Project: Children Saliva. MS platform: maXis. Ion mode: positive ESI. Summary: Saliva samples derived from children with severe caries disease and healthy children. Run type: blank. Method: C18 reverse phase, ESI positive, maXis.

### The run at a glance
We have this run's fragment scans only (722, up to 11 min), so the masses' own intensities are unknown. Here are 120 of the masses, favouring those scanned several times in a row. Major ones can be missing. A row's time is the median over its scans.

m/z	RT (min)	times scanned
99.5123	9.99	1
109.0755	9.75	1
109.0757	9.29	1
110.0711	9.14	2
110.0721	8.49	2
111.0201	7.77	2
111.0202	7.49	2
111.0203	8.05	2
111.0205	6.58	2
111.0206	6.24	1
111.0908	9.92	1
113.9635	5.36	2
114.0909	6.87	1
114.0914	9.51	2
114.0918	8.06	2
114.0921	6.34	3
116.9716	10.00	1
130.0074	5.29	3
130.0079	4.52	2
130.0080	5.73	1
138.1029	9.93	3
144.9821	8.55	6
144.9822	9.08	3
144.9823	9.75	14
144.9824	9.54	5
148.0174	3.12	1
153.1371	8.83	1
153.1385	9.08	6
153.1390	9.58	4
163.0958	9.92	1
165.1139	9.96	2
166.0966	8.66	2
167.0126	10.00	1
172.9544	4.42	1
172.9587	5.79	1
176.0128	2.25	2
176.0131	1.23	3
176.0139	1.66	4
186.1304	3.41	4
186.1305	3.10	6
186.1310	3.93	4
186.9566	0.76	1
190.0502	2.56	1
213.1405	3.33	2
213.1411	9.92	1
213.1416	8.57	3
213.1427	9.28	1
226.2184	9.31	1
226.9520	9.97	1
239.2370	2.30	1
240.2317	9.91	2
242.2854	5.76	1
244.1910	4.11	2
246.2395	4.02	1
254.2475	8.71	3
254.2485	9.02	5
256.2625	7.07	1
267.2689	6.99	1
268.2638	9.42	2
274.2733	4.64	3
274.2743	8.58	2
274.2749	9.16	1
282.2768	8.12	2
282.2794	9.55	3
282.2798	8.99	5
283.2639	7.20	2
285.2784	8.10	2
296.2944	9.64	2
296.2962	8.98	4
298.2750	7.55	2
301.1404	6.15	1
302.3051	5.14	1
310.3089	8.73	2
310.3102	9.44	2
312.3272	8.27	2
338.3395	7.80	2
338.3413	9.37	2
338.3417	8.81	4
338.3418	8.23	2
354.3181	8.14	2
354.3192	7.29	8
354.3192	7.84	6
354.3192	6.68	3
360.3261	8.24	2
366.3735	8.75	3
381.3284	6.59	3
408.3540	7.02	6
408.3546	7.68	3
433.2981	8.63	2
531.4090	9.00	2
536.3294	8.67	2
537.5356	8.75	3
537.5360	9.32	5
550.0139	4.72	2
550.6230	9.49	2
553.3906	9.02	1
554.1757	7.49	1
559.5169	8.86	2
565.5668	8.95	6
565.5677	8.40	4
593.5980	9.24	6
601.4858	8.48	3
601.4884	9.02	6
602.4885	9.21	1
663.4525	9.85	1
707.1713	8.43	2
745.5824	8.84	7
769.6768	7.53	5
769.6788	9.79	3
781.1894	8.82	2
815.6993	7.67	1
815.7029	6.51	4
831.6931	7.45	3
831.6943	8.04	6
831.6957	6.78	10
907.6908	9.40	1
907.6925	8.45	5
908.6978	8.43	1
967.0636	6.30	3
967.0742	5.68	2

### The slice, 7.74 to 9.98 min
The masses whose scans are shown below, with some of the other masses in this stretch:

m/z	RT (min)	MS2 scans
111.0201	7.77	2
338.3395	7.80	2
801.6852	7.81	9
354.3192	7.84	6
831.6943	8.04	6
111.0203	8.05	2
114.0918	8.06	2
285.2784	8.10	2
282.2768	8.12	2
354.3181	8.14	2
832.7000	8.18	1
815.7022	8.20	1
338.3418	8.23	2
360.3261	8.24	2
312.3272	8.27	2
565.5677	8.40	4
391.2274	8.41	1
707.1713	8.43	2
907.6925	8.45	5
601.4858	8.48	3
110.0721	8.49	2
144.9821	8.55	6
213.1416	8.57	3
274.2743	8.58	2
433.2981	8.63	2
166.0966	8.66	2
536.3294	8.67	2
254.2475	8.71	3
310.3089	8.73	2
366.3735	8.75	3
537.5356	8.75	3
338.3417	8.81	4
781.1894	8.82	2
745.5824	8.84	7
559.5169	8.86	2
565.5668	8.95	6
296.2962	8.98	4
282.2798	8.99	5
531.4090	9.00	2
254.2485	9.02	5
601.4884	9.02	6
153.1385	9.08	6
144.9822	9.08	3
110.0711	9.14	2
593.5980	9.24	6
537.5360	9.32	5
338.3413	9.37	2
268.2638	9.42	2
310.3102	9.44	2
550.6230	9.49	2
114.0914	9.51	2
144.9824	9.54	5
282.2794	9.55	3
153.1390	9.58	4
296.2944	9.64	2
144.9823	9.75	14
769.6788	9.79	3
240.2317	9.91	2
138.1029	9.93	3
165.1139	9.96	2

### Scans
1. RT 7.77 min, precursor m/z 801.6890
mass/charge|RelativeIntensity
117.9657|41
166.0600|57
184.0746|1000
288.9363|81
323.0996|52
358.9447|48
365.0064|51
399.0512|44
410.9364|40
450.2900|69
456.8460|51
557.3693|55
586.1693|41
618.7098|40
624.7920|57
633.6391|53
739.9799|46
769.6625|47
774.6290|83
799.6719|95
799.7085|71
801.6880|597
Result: [M+H]+ of SM 41:1;O2, C46H93N2O6P (rule-based lipid annotation).
Assigned peaks: m/z 184.0746 C12H10NO+ | m/z 769.6625 C45H90N2O5P+ loss of CH4O | m/z 801.6880 C46H94N2O6P+ (precursor)

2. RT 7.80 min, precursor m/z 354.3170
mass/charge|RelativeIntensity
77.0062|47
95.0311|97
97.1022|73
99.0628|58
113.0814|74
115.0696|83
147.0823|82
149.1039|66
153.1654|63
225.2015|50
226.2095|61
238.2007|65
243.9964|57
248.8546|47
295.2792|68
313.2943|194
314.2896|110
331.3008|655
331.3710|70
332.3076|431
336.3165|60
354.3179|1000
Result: By mass alone: 113.0814 C4H9N4+, 97.1022 C7H13+.

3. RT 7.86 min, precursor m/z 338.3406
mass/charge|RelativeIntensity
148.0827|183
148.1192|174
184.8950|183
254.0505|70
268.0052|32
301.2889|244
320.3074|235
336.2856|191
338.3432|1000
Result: Best ion formula, uncertain: C22H44NO+. A better scan would help confirm this.

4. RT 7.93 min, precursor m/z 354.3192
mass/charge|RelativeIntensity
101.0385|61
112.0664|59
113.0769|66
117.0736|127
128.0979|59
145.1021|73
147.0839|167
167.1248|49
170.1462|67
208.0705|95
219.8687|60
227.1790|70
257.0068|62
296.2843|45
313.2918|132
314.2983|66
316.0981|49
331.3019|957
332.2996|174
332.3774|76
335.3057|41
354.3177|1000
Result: By mass alone: 145.1021 C11H13+, 101.0385 C8H5+.

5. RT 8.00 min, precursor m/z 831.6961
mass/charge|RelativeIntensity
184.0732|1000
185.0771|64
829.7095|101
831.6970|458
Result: C47H96N2O7P+; most likely C47H95N2O7P as [M+H]+. No structure assigned. (p = 0.82).
Assigned peaks: m/z 184.0732 C5H15NO4P+ | m/z 831.6970 C47H96N2O7P+ (precursor)

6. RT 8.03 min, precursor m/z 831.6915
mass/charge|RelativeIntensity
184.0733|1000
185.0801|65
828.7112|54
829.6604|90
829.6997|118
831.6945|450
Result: Tentatively the lipid SM 42:1;O3 (C47H95N2O7P, [M+H]+). A better scan would help confirm this. (p = 0.69).
Assigned peaks: m/z 184.0733 C5H15NO4P+ | m/z 185.0801 C9H13O4+ | m/z 831.6945 C47H96N2O7P+ (precursor)

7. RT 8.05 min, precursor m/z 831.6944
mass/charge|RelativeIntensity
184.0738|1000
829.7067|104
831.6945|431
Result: Probably SM 42:1;O3, C47H95N2O7P, as [M+H]+. (p = 0.74).
Assigned peaks: m/z 184.0738 C5H15NO4P+ | m/z 831.6945 C47H96N2O7P+ (precursor)

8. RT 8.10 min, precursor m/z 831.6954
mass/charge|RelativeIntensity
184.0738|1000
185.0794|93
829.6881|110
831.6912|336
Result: C47H96N2O7P+; most likely C47H95N2O7P as [M+H]+. No structure assigned. (p = 0.81).
Assigned peaks: m/z 184.0738 C5H15NO4P+

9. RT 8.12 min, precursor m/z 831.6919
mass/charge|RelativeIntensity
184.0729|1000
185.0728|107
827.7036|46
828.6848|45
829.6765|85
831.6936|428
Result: Best ion formula, uncertain: C47H96N2O7P+. A better scan would help confirm this. (p = 0.73).
Assigned peaks: m/z 184.0729 C5H15NO4P+ | m/z 831.6936 C47H96N2O7P+ (precursor)

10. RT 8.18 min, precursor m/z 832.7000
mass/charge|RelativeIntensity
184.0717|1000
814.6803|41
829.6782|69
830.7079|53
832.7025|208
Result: Best ion formula, uncertain: C47H96N2O7P+. The selected precursor is its M+1 isotope peak. (p = 0.66)

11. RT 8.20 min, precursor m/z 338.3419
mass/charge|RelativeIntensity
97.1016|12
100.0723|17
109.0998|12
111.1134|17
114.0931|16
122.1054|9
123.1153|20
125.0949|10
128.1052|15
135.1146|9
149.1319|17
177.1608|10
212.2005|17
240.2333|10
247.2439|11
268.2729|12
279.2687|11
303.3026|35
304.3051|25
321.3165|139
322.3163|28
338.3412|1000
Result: Probably FA 22:1 amide, C22H43NO, as [M+H]+. (p = 0.90).
Assigned peaks: m/z 97.1016 C7H13+ | m/z 125.0949 C8H13O+ | m/z 149.1319 C11H17+ | m/z 212.2005 C13H26NO+ | m/z 240.2333 C15H30NO+ loss of C7H14 | m/z 279.2687 C19H35O+ loss of C3H9N | m/z 303.3026 C22H39+ loss of H2O + NH3 | m/z 321.3165 C22H41O+ loss of NH3 | m/z 338.3412 C22H44NO+ (precursor)

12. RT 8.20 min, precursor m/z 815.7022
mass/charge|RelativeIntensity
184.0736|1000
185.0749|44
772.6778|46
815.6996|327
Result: Lipid: SM 42:1;O2 (C47H95N2O6P, [M+H]+).
Assigned peaks: m/z 184.0736 C5H15NO4P+ | m/z 815.6996 C47H96N2O6P+ (precursor)

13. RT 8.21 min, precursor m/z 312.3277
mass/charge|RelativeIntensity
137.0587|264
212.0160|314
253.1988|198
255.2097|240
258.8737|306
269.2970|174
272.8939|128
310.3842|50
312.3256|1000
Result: Best ion formula, uncertain: C20H42NO+. A better scan would help confirm this.

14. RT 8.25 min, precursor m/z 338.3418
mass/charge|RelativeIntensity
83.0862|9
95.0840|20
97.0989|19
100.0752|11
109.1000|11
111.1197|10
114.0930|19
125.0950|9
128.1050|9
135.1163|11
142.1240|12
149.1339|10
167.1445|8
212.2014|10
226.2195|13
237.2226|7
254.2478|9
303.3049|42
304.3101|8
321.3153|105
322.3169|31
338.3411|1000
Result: C22H44NO+; most likely C22H43NO as [M+H]+. No structure assigned. (p = 0.96).
Assigned peaks: m/z 83.0862 C6H11+ | m/z 100.0752 C5H10NO+ | m/z 109.1000 C8H13+ | m/z 125.0950 C8H13O+ | m/z 135.1163 C10H15+ | m/z 212.2014 C13H26NO+ | m/z 237.2226 C16H29O+ | m/z 254.2478 C16H32NO+ loss of C6H12 | m/z 303.3049 C22H39+ loss of H2O + NH3 | m/z 321.3153 C22H41O+ loss of NH3 | m/z 338.3411 C22H44NO+ (precursor)

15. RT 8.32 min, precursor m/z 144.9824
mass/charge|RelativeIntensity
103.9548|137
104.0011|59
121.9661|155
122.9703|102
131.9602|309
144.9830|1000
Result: Best ion formula, uncertain: C2H7ClO3P+. A better scan would help confirm this.

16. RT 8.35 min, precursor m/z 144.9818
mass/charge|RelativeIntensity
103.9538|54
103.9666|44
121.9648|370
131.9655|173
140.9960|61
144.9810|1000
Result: Best ion formula, uncertain: C2H7ClO3P+. A better scan would help confirm this.

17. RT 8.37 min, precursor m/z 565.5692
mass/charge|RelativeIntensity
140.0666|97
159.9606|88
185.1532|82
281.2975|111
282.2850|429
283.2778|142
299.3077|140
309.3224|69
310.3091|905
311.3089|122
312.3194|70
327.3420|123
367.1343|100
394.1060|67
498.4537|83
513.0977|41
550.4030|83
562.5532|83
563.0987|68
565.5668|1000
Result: Ion formula C36H73N2O2+; adduct and structure open. A better scan would help confirm this.

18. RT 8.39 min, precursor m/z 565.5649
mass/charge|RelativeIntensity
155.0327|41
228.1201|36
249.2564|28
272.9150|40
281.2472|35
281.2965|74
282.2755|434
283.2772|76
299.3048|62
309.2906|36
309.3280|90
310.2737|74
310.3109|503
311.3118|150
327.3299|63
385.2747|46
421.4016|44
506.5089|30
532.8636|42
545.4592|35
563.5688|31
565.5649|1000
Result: [M+H]+ of C36H72N2O2; a weak lead is N-[2-(hexadecanoylamino)ethyl]octadecanamide, CCCCCCCCCCCCCCCCCC(=O)NCCNC(=O)CCCCCCCCCCCCCCC or something close to it. A better scan would help confirm this. (p = 0.69).
Assigned peaks: m/z 249.2564 C18H33+ | m/z 281.2472 C18H33O2+ | m/z 281.2965 C18H37N2+ | m/z 299.3048 C18H39N2O+ | m/z 309.2906 C19H37N2O+ | m/z 309.3280 C20H41N2+ | m/z 310.2737 C19H36NO2+ | m/z 310.3109 C20H40NO+ | m/z 421.4016 C28H53O2+ | m/z 565.5649 C36H73N2O2+ (precursor)

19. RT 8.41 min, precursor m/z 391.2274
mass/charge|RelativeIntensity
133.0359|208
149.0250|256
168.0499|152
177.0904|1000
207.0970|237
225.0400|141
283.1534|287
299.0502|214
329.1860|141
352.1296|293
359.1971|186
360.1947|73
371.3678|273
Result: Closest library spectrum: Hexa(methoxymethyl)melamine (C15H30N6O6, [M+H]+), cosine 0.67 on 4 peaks; too weak to name it.

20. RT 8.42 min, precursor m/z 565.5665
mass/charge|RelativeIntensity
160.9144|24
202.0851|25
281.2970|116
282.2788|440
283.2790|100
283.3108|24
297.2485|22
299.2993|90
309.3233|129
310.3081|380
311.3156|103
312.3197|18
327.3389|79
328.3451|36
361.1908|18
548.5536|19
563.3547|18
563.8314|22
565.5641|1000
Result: [M+H]+ of C36H72N2O2; probably N-[2-(hexadecanoylamino)ethyl]octadecanamide, CCCCCCCCCCCCCCCCCC(=O)NCCNC(=O)CCCCCCCCCCCCCCC or a near isomer. A better scan would help confirm this. (p = 0.74).
Assigned peaks: m/z 282.2788 C18H36NO+ | m/z 283.3108 C18H39N2+ | m/z 310.3081 C20H40NO+ | m/z 327.3389 C20H43N2O+ | m/z 565.5641 C36H73N2O2+ (precursor)

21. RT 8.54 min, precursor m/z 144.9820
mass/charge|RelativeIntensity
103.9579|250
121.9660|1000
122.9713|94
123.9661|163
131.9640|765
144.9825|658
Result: Likely inorganic or metal-containing ion. (p = 0.80)

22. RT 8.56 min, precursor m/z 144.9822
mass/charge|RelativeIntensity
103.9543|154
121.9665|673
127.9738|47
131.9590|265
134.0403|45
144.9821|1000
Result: Best ion formula, uncertain: C2H7ClO3P+. A better scan would help confirm this. Some main peaks are unassigned, so the spectrum may be mixed.

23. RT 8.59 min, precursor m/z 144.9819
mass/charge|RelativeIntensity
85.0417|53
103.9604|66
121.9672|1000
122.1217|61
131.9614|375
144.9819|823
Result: Likely inorganic or metal-containing ion. (p = 0.80)

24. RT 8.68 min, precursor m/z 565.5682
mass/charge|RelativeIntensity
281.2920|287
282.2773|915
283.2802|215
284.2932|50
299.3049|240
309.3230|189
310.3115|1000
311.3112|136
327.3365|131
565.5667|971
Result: [M+H]+ of C36H72N2O2; probably N-[2-(hexadecanoylamino)ethyl]octadecanamide, CCCCCCCCCCCCCCCCCC(=O)NCCNC(=O)CCCCCCCCCCCCCCC or a near isomer. (p = 0.73).
Assigned peaks: m/z 282.2773 C18H36NO+ | m/z 284.2932 C18H38NO+ | m/z 299.3049 C18H39N2O+ | m/z 310.3115 C20H40NO+ | m/z 327.3365 C20H43N2O+ | m/z 565.5667 C36H73N2O2+ (precursor)

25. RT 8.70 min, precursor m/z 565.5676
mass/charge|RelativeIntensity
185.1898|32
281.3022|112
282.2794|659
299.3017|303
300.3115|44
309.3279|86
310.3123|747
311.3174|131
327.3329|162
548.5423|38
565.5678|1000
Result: [M+H]+ of C36H72N2O2; probably N-[2-(hexadecanoylamino)ethyl]octadecanamide, CCCCCCCCCCCCCCCCCC(=O)NCCNC(=O)CCCCCCCCCCCCCCC or a near isomer. (p = 0.71).
Assigned peaks: m/z 185.1898 C12H25O+ | m/z 282.2794 C18H36NO+ | m/z 309.3279 C20H41N2+ | m/z 310.3123 C20H40NO+ | m/z 548.5423 C36H70NO2+ loss of NH3 | m/z 565.5678 C36H73N2O2+ (precursor)

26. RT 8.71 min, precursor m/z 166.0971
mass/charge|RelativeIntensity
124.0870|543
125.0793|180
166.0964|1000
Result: C8H12N3O+; most likely C8H11N3O as [M+H]+. No structure assigned. (p = 0.79).
Assigned peaks: m/z 124.0870 C6H10N3+ loss of C2H2O | m/z 166.0964 C8H12N3O+ (precursor)

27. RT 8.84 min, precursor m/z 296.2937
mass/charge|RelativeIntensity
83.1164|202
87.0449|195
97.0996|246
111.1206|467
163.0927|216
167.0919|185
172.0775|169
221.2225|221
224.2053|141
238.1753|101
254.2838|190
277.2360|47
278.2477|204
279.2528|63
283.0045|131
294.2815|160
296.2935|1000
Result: Best ion formula, uncertain: C19H38NO+. A better scan would help confirm this. Some main peaks are unassigned, so the spectrum may be mixed.

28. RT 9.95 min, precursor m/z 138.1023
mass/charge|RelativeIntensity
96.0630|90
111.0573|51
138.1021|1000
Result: Best ion formula, uncertain: C7H12N3+. A better scan would help confirm this.

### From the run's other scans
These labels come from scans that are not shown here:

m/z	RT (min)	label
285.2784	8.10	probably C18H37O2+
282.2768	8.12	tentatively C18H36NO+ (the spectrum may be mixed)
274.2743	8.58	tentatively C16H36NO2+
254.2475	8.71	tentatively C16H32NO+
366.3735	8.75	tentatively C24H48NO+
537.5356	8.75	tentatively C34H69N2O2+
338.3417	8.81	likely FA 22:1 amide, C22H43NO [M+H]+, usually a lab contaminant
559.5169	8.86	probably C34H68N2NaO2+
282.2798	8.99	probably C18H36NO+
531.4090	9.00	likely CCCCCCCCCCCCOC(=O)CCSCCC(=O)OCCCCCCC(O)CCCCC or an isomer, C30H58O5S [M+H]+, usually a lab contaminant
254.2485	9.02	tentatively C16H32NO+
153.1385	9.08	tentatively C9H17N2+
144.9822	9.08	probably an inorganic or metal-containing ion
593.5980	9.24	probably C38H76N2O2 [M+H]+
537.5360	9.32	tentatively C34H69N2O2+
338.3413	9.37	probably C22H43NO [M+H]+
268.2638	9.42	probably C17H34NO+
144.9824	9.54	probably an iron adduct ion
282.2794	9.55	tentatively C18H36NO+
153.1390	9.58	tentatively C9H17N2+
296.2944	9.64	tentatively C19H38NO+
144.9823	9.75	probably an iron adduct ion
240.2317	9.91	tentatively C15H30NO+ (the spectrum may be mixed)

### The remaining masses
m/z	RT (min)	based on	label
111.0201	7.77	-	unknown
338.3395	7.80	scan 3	tentatively C22H44NO+
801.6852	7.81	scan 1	SM 41:1;O2, C46H93N2O6P [M+H]+
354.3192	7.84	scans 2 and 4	unknown
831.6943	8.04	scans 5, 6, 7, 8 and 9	likely SM 42:1;O3, C47H95N2O7P [M+H]+
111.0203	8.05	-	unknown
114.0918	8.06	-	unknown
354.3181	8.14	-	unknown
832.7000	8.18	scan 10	perhaps an isotope peak of C47H96N2O7P+
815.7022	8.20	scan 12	SM 42:1;O2, C47H95N2O6P [M+H]+
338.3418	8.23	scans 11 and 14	likely FA 22:1 amide, C22H43NO [M+H]+, usually a lab contaminant
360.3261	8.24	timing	probably [M+Na]+ of the molecule that gives 338.3418 (likely FA 22:1 amide), usually a lab contaminant
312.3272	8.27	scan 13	tentatively C20H42NO+
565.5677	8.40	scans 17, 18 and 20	likely N-[2-(hexadecanoylamino)ethyl]octadecanamide or an isomer, C36H72N2O2 [M+H]+, usually a lab contaminant
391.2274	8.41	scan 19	unknown
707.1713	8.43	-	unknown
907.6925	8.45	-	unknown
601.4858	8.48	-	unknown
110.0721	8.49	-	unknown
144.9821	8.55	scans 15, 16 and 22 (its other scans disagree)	tentatively C2H7ClO3P+
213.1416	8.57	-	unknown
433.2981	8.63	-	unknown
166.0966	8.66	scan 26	probably C8H11N3O [M+H]+
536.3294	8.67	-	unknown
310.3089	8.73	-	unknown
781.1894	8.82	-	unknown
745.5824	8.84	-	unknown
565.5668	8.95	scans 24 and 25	likely N-[2-(hexadecanoylamino)ethyl]octadecanamide or an isomer, C36H72N2O2 [M+H]+, usually a lab contaminant
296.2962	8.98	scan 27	tentatively C19H38NO+ (the spectrum may be mixed)
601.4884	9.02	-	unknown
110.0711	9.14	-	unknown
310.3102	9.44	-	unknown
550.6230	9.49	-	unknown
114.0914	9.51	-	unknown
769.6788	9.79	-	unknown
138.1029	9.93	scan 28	tentatively C7H12N3+
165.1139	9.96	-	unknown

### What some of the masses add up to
- At 8.23 min, 2 masses probably come from one molecule, likely FA 22:1 amide (C22H43NO), usually a lab contaminant: 338.3418 [M+H]+ and 360.3261 [M+Na]+.